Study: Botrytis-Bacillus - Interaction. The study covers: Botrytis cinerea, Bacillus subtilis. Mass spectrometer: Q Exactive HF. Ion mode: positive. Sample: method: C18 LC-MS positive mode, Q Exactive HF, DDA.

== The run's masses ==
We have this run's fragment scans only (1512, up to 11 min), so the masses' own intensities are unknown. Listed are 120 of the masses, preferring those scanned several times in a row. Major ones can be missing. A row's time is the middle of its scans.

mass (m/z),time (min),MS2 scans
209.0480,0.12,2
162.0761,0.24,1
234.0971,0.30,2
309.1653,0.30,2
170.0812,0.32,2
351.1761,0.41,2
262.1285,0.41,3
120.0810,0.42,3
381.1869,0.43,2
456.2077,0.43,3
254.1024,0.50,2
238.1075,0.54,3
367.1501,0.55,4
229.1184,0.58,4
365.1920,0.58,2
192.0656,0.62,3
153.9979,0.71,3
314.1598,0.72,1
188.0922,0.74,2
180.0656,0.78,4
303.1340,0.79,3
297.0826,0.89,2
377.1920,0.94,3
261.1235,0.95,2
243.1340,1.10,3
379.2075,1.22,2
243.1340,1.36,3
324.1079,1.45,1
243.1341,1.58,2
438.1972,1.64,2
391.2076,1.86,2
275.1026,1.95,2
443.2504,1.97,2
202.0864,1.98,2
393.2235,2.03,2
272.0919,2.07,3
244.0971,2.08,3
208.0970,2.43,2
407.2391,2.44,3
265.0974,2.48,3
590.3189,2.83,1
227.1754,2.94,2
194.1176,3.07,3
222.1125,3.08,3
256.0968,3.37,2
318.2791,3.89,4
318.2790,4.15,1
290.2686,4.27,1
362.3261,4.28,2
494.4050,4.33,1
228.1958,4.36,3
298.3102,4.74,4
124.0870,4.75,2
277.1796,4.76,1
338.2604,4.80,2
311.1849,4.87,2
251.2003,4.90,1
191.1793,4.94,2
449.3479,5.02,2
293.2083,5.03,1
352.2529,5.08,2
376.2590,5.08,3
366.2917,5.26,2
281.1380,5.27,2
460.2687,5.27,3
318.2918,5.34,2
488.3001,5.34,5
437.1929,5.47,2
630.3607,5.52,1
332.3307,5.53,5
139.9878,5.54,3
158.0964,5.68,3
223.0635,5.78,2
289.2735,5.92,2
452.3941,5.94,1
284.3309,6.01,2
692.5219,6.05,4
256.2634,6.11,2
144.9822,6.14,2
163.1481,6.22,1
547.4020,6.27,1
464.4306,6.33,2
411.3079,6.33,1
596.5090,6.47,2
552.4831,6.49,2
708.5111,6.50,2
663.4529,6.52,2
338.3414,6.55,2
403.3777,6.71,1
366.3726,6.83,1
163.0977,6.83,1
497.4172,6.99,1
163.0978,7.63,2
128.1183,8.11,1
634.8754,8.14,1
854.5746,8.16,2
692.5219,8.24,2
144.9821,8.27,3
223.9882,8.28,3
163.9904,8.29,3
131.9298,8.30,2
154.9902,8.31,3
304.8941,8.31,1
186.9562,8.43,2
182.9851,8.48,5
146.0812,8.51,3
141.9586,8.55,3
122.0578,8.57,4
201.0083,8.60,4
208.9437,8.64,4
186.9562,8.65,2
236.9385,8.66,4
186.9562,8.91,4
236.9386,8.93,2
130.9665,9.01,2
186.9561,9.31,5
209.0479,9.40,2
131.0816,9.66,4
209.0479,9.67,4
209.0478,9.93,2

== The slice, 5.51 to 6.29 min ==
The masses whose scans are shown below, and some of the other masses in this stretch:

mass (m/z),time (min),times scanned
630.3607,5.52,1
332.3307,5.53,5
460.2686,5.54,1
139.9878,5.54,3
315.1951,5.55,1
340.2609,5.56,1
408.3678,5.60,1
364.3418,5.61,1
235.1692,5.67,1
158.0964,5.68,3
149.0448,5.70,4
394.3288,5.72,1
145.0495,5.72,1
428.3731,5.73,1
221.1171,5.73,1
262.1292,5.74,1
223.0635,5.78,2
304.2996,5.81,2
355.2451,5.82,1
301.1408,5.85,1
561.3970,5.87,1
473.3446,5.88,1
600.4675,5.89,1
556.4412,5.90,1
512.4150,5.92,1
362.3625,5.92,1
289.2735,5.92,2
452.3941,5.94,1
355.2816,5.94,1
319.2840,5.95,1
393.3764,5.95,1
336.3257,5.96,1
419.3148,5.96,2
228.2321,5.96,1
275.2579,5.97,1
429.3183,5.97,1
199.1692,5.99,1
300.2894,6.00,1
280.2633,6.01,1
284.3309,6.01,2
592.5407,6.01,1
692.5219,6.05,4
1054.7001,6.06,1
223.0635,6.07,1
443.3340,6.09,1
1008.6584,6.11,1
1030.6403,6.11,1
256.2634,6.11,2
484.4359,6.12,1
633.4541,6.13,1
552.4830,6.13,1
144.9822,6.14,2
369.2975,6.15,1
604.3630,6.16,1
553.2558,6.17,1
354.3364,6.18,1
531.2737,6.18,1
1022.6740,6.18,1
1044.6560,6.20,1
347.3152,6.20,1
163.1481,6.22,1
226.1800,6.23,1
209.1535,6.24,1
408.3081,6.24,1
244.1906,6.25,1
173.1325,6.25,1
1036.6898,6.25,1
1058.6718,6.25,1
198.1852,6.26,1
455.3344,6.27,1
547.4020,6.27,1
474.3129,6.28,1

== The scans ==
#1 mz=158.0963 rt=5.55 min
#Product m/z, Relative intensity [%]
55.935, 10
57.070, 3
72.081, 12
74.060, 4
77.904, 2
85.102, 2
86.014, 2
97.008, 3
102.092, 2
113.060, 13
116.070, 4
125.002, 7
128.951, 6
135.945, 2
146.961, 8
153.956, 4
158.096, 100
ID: Not annotated.

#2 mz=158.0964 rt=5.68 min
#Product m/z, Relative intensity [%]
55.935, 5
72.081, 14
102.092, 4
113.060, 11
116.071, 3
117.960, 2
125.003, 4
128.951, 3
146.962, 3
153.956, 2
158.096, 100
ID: Best ion formula, uncertain: C11H12N+. Possibly formed in the source.

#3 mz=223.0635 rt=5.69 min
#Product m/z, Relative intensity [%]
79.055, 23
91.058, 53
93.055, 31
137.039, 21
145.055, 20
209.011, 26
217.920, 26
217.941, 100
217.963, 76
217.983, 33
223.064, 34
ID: Likely metal adduct ion. A better scan would help confirm this.

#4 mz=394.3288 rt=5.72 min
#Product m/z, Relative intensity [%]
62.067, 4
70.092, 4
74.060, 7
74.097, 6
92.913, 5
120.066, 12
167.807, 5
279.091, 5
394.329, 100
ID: Composition C22H45NNaO3+; not identified further. This ion alone may not settle the call.
Peaks: 394.329 C22H45NNaO3+ (precursor); 120.066 C4H10NO3+; 74.097 C4H12N+; 74.060 C3H8NO+

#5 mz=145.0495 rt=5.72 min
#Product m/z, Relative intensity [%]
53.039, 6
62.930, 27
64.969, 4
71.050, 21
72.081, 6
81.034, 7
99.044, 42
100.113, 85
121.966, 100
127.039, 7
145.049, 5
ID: Composition C6H9O4+; not identified further. Possibly formed in the source. Much of the strong signal is not assigned to this ion.

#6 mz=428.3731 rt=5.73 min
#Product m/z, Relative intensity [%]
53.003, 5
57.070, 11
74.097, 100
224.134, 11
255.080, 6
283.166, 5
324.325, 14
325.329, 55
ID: Composition C25H50NO4+; not identified further.
Peaks: 74.097 C4H12N+; 57.070 C4H9+; 53.003 C3HO+

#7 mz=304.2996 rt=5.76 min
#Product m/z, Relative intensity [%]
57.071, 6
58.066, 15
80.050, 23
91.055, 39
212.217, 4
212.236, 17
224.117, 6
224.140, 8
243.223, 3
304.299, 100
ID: Tentatively Benzododecinium, CCCCCCCCCCCC[N+](C)(C)Cc1ccccc1 or a related isomer (C21H38N, [M]+).
Peaks: 304.299 C21H38N+ (precursor); 91.055 C7H7+; 80.050 C5H6N+; 58.066 C3H8N+; 57.071 C4H9+

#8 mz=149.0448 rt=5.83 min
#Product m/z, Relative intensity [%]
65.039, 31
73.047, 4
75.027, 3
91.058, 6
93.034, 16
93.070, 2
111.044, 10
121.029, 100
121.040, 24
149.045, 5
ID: Fragments with one fitting formula: 111.044 C6H7O2+.

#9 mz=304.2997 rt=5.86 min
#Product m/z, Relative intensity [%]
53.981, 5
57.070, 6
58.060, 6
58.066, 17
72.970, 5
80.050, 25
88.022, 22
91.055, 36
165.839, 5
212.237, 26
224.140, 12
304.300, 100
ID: Tentatively Benzododecinium, CCCCCCCCCCCC[N+](C)(C)Cc1ccccc1 or a related isomer (C21H38N, [M]+).
Peaks: 304.300 C21H38N+ (precursor); 212.237 C14H30N+; 91.055 C7H7+; 80.050 C5H6N+; 58.066 C3H8N+; 57.070 C4H9+

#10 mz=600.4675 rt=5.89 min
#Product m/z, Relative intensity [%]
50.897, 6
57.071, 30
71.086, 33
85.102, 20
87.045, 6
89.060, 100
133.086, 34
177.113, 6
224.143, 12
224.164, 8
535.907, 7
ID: [M+NH4]+ of C30H62O10. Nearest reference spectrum Polidocanol, CCCCCCCCCCCCOCCOCCOCCOCCOCCOCCOCCOCCOCCO; the fit is partial, so an isomer is as likely. Chain, branch and double-bond positions are not determined. Belongs to Organic oxygen compounds > Organooxygen compounds.
Peaks: 177.113 C8H17O4+; 133.086 C6H13O3+; 89.060 C4H9O2+; 85.102 C6H13+; 71.086 C5H11+; 57.071 C4H9+

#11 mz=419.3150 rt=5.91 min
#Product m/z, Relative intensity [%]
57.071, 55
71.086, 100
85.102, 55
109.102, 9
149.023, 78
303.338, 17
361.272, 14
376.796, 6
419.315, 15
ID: Ion C26H43O4+, likely [M+H]+ of C26H42O4; structure open. Class: Benzene and substituted derivatives.
Peaks: 419.315 C26H43O4+ (precursor); 149.023 C8H5O3+; 109.102 C8H13+; 85.102 C6H13+; 71.086 C5H11+; 57.071 C4H9+

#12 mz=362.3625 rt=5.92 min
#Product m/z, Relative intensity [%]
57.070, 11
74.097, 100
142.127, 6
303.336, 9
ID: Composition C21H48NO3+; not identified further.
Peaks: 57.070 C4H9+

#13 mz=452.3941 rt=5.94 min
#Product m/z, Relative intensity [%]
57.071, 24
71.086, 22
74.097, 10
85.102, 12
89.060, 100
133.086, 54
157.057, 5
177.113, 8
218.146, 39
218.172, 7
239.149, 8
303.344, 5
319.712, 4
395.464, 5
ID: Tentatively CCCCCCCCCCCCCCOCCOCCOCCOCCOCCO or a related isomer (C24H50O6, [M+NH4]+). Class: Organooxygen compounds.
Peaks: 239.149 C10H23O6+; 85.102 C6H13+; 71.086 C5H11+; 57.071 C4H9+

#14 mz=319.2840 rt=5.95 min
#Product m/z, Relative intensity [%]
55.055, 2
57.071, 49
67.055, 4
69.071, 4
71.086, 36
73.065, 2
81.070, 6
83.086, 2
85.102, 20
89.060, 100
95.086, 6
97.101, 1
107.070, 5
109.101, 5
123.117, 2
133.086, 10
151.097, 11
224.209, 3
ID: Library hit: Triethylene Glycol Monododecyl Ether; C18H38O4; [M+H]+; CCCCCCCCCCCCOCCOCCOCCO. The spectrum does not place double bonds or branches.
Peaks: 151.097 C6H15O4+; 107.070 C4H11O3+; 97.101 C7H13+; 85.102 C6H13+; 73.065 C4H9O+; 71.086 C5H11+; 57.071 C4H9+

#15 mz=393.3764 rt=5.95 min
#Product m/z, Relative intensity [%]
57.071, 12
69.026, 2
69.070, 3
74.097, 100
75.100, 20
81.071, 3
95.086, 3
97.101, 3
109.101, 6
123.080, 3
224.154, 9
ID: Best ion formula, uncertain: C22H50NO4+. What was isolated is the M+1 isotope of that ion.

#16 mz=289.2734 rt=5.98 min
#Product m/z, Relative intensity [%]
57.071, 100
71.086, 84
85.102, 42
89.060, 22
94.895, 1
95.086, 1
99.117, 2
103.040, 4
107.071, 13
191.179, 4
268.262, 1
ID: Ion C17H37O3+, likely [M+H]+ of C17H36O3; structure open. Class: Organooxygen compounds.
Ranked candidates for C17H36O3 [M+H]+: 2-(2-tridecoxyethoxy)ethanol, CCCCCCCCCCCCCOCCOCCO: 0.27; not listed: 0.73
Peaks: 107.071 C4H11O3+; 85.102 C6H13+; 71.086 C5H11+; 57.071 C4H9+

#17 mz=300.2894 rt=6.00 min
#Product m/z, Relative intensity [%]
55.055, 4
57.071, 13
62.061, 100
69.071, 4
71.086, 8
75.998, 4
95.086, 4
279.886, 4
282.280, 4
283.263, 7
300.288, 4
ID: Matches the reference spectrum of Palmitoylethanolamide. Formula C18H37NO2, ion [M+H]+, structure CCCCCCCCCCCCCCCC(=O)NCCO. In shorthand, NAE 16:0. Chain isomers are possible. Belongs to Organic acids and derivatives / Carboximidic acids and derivatives.
Peaks: 300.288 C18H38NO2+ (precursor); 282.280 C18H36NO+; 95.086 C7H11+; 71.086 C5H11+; 69.071 C5H9+; 62.061 C2H8NO+; 57.071 C4H9+; 55.055 C4H7+

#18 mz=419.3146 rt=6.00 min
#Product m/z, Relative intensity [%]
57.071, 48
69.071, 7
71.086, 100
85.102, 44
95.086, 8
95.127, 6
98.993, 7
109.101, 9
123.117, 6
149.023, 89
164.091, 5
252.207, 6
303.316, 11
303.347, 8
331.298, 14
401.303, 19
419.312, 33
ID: Composition C26H43O4+; not identified further. Class: Benzene and substituted derivatives.
Peaks: 419.312 C26H43O4+ (precursor); 149.023 C8H5O3+; 123.117 C9H15+; 109.101 C8H13+; 95.086 C7H11+; 85.102 C6H13+; 71.086 C5H11+; 69.071 C5H9+; 57.071 C4H9+

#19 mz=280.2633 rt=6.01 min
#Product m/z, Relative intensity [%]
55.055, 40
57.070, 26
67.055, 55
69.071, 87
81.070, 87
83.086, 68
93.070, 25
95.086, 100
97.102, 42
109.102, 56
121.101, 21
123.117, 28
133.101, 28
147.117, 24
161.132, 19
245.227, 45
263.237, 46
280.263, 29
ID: Tentatively the lipid FA 18:2 amide (C18H33NO, [M+H]+).
Peaks: 280.263 C18H34NO+ (precursor); 263.237 C18H31O+; 245.227 C18H29+; 147.117 C11H15+; 133.101 C10H13+; 123.117 C9H15+; 121.101 C9H13+; 109.102 C8H13+; 97.102 C7H13+; 95.086 C7H11+; 93.070 C7H9+; 83.086 C6H11+; 81.070 C6H9+; 69.071 C5H9+; 67.055 C5H7+; 57.070 C4H9+; 55.055 C4H7+

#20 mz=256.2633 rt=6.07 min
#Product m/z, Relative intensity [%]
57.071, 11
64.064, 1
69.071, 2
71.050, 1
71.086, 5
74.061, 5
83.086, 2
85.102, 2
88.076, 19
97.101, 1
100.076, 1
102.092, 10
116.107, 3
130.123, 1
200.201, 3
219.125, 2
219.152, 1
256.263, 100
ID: [M+H]+ of Palmitamide (C16H33NO); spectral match. CCCCCCCCCCCCCCCC(N)=O In shorthand, FA 16:0 amide. Chain, branch and double-bond positions are not determined. Compound class: Lipids and lipid-like molecules / Fatty Acyls.
Peaks: 256.263 C16H34NO+ (precursor); 130.123 C7H16NO+; 116.107 C6H14NO+; 102.092 C5H12NO+; 100.076 C5H10NO+; 97.101 C7H13+; 88.076 C4H10NO+; 85.102 C6H13+; 83.086 C6H11+; 74.061 C3H8NO+; 71.086 C5H11+; 71.050 C4H7O+; 69.071 C5H9+; 57.071 C4H9+

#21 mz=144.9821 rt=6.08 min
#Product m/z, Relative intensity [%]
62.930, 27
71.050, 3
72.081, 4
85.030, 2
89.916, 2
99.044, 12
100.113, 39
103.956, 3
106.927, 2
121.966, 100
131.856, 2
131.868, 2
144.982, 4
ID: Likely inorganic or metal-containing ion.

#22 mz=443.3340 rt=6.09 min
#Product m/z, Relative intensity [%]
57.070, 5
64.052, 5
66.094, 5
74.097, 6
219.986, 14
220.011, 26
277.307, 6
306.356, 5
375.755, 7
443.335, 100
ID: Best ion formula, uncertain: C23H48NaO6+. This ion alone may not settle the call.

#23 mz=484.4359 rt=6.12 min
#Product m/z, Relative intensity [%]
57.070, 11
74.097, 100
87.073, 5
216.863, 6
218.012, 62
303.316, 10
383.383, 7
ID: Best ion formula, uncertain: C29H58NO4+.
Peaks: 74.097 C4H12N+; 57.070 C4H9+

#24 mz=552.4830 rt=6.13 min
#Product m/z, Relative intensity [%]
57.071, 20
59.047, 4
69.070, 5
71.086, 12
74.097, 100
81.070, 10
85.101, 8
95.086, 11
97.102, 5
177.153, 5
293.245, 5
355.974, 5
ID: Best ion formula, uncertain: C30H66NO7+. The call may need more than this one scan.
Peaks: 97.102 C7H13+; 95.086 C7H11+; 85.101 C6H13+; 81.070 C6H9+; 71.086 C5H11+; 69.070 C5H9+; 57.071 C4H9+

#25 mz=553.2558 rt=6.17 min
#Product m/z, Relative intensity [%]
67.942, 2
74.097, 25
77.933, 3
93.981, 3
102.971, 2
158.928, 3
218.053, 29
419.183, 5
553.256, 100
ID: Best ion formula, uncertain: C33H38NaO6+. This ion alone may not settle the call.

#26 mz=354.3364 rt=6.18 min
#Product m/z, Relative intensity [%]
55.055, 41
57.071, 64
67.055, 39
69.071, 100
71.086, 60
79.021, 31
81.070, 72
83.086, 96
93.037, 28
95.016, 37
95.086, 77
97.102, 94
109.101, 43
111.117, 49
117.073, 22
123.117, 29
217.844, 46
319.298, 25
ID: Composition C22H44NO2+; not identified further.
Peaks: 123.117 C9H15+; 111.117 C8H15+; 109.101 C8H13+; 97.102 C7H13+; 95.086 C7H11+; 83.086 C6H11+; 81.070 C6H9+; 71.086 C5H11+; 69.071 C5H9+; 67.055 C5H7+; 57.071 C4H9+; 55.055 C4H7+

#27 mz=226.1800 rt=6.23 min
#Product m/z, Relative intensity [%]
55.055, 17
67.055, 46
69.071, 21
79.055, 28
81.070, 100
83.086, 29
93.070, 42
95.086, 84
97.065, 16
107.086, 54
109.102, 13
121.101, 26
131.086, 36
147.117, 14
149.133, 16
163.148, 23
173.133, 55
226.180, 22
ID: Composition C13H24NO2+; not identified further.
Peaks: 226.180 C13H24NO2+ (precursor); 173.133 C13H17+; 163.148 C12H19+; 149.133 C11H17+; 147.117 C11H15+; 131.086 C10H11+; 121.101 C9H13+; 109.102 C8H13+; 107.086 C8H11+; 97.065 C6H9O+; 95.086 C7H11+; 93.070 C7H9+; 83.086 C6H11+; 81.070 C6H9+; 79.055 C6H7+; 69.071 C5H9+; 67.055 C5H7+; 55.055 C4H7+

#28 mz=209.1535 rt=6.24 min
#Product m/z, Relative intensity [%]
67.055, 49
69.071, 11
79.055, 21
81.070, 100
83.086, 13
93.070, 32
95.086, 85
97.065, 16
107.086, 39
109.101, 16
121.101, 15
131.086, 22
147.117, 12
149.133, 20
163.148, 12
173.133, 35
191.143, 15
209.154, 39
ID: Composition C13H21O2+; not identified further.
Peaks: 209.154 C13H21O2+ (precursor); 191.143 C13H19O+; 173.133 C13H17+; 163.148 C12H19+; 149.133 C11H17+; 147.117 C11H15+; 131.086 C10H11+; 121.101 C9H13+; 109.101 C8H13+; 107.086 C8H11+; 97.065 C6H9O+; 95.086 C7H11+; 93.070 C7H9+; 83.086 C6H11+; 81.070 C6H9+; 79.055 C6H7+; 69.071 C5H9+; 67.055 C5H7+

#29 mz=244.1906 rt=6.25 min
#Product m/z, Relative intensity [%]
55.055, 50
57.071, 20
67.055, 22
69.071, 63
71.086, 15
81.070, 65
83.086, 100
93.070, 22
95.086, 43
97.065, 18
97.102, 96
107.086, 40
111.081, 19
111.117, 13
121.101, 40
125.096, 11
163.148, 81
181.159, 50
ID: Composition C13H26NO3+; not identified further. Class: Fatty Acyls.
Peaks: 181.159 C12H21O+; 163.148 C12H19+; 125.096 C8H13O+; 121.101 C9H13+; 111.117 C8H15+; 111.081 C7H11O+; 107.086 C8H11+; 97.102 C7H13+; 97.065 C6H9O+; 95.086 C7H11+; 93.070 C7H9+; 83.086 C6H11+; 81.070 C6H9+; 71.086 C5H11+; 69.071 C5H9+; 67.055 C5H7+; 57.071 C4H9+; 55.055 C4H7+

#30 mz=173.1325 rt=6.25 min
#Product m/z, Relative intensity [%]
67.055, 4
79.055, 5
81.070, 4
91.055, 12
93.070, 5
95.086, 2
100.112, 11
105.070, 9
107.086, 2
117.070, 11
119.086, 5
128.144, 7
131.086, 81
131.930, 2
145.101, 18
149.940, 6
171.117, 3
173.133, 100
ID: Composition C13H17+; not identified further.
Peaks: 173.133 C13H17+ (precursor); 145.101 C11H13+; 131.086 C10H11+; 119.086 C9H11+; 117.070 C9H9+; 105.070 C8H9+; 93.070 C7H9+; 91.055 C7H7+; 81.070 C6H9+; 79.055 C6H7+; 67.055 C5H7+

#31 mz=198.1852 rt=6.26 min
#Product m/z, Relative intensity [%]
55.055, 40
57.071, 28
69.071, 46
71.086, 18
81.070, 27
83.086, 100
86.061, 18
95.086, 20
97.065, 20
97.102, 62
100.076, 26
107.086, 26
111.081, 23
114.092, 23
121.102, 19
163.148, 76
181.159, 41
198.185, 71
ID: Composition C12H24NO+; not identified further.
Peaks: 198.185 C12H24NO+ (precursor); 181.159 C12H21O+; 163.148 C12H19+; 121.102 C9H13+; 114.092 C6H12NO+; 111.081 C7H11O+; 107.086 C8H11+; 100.076 C5H10NO+; 97.102 C7H13+; 97.065 C6H9O+; 95.086 C7H11+; 86.061 C4H8NO+; 83.086 C6H11+; 81.070 C6H9+; 71.086 C5H11+; 69.071 C5H9+; 57.071 C4H9+; 55.055 C4H7+

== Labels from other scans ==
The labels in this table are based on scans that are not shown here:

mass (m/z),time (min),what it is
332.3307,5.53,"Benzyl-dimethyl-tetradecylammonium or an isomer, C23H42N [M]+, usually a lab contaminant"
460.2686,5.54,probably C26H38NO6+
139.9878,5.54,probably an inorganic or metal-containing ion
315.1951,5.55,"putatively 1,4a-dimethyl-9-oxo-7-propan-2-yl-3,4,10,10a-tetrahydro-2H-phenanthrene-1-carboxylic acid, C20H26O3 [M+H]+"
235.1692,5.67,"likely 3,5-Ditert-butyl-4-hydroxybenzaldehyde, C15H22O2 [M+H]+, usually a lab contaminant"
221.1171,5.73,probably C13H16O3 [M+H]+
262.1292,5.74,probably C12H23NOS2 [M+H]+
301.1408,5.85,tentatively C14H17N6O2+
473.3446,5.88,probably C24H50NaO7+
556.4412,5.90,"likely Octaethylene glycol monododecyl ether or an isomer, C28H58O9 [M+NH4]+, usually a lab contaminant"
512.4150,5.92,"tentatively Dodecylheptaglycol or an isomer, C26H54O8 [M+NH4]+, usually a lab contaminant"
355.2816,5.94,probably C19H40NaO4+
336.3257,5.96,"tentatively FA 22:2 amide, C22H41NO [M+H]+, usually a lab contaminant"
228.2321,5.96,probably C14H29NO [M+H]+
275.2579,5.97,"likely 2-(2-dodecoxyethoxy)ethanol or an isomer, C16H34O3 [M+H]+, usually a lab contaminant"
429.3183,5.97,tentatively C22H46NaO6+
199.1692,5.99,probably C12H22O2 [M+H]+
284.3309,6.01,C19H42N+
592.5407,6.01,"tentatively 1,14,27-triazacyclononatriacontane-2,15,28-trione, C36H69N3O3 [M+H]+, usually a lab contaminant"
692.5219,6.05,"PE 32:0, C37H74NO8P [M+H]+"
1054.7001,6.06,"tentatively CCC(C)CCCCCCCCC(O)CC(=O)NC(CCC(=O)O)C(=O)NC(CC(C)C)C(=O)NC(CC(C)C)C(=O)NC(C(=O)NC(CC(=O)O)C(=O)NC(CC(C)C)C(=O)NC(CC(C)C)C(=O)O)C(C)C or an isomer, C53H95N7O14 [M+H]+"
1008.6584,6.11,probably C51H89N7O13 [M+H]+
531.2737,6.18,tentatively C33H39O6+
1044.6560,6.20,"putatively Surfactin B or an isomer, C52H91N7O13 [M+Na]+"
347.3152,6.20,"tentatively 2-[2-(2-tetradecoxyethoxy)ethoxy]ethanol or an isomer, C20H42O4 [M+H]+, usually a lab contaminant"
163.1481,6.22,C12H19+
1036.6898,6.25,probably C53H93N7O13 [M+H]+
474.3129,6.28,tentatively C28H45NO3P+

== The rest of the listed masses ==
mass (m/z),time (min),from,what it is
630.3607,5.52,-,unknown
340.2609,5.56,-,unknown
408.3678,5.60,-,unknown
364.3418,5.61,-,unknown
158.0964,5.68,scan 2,tentatively C11H12N+
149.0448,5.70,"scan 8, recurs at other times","unknown (perhaps background, or a peak's tail)"
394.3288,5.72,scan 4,probably C22H45NNaO3+
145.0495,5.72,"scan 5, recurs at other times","probably C6H9O4+ (the spectrum may be mixed) (perhaps background, or a peak's tail)"
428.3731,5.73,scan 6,C25H50NO4+
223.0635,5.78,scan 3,probably a metal adduct ion
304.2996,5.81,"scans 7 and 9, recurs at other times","tentatively Benzododecinium or an isomer, C21H38N [M]+, usually a lab contaminant (perhaps background, or a peak's tail)"
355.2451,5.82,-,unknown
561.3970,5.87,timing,"probably [M+Na]+ of the molecule that gives 556.4412 (likely Octaethylene glycol monododecyl ether or an isomer), usually a lab contaminant"
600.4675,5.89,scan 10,"tentatively Polidocanol or an isomer, C30H62O10 [M+NH4]+, usually a lab contaminant"
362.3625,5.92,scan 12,C21H48NO3+
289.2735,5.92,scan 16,probably C17H36O3 [M+H]+
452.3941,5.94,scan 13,"tentatively CCCCCCCCCCCCCCOCCOCCOCCOCCOCCO or an isomer, C24H50O6 [M+NH4]+, usually a lab contaminant"
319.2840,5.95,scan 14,"putatively Triethylene Glycol Monododecyl Ether or an isomer, C18H38O4 [M+H]+, usually a lab contaminant"
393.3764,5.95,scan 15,perhaps an isotope peak of C22H50NO4+
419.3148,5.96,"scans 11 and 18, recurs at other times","probably C26H42O4 [M+H]+ (perhaps background, or a peak's tail)"
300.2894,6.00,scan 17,"putatively Palmitoylethanolamide or an isomer, C18H37NO2 [M+H]+"
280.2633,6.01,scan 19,"tentatively FA 18:2 amide, C18H33NO [M+H]+"
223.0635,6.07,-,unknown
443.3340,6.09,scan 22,tentatively C23H48NaO6+
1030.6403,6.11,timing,probably [M+Na]+ of the molecule that gives 1008.6584 (C51H89N7O13)
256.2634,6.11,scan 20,"putatively Palmitamide or an isomer, C16H33NO [M+H]+, usually a lab contaminant"
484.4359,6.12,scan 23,tentatively C29H58NO4+
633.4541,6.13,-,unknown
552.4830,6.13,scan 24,"tentatively C30H66NO7+, in a PEG-type series, so probably a contaminant"
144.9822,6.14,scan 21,probably an inorganic or metal-containing ion
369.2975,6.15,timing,"probably [M+Na]+ of the molecule that gives 347.3152 (tentatively 2-[2-(2-tetradecoxyethoxy)ethoxy]ethanol or an isomer), usually a lab contaminant"
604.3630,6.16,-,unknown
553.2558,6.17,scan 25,tentatively C33H38NaO6+
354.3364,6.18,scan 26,C22H44NO2+
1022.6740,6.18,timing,probably [M+H]+ of the molecule that gives 1044.6560 (putatively Surfactin B or an isomer)
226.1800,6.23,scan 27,C13H24NO2+
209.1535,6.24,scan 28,C13H21O2+
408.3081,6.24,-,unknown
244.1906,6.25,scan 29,C13H26NO3+
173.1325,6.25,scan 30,C13H17+
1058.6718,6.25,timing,probably [M+Na]+ of the molecule that gives 1036.6898 (C53H93N7O13)
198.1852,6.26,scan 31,C12H24NO+
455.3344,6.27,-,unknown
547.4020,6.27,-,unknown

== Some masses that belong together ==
- At 5.90 min, 2 masses probably come from one molecule, likely Octaethylene glycol monododecyl ether or an isomer (C28H58O9), usually a lab contaminant: 556.4412 [M+NH4]+ and 561.3970 [M+Na]+.
- At 6.11 min, 2 masses probably come from one molecule, C51H89N7O13: 1008.6584 [M+H]+ and 1030.6403 [M+Na]+.
- At 6.20 min, 2 masses probably come from one molecule, putatively Surfactin B or an isomer (C52H91N7O13): 1044.6560 [M+Na]+ and 1022.6740 [M+H]+.
- At 6.20 min, 2 masses probably come from one molecule, tentatively 2-[2-(2-tetradecoxyethoxy)ethoxy]ethanol or an isomer (C20H42O4), usually a lab contaminant: 347.3152 [M+H]+ and 369.2975 [M+Na]+.
- At 6.25 min, 2 masses probably come from one molecule, C53H93N7O13: 1036.6898 [M+H]+ and 1058.6718 [M+Na]+.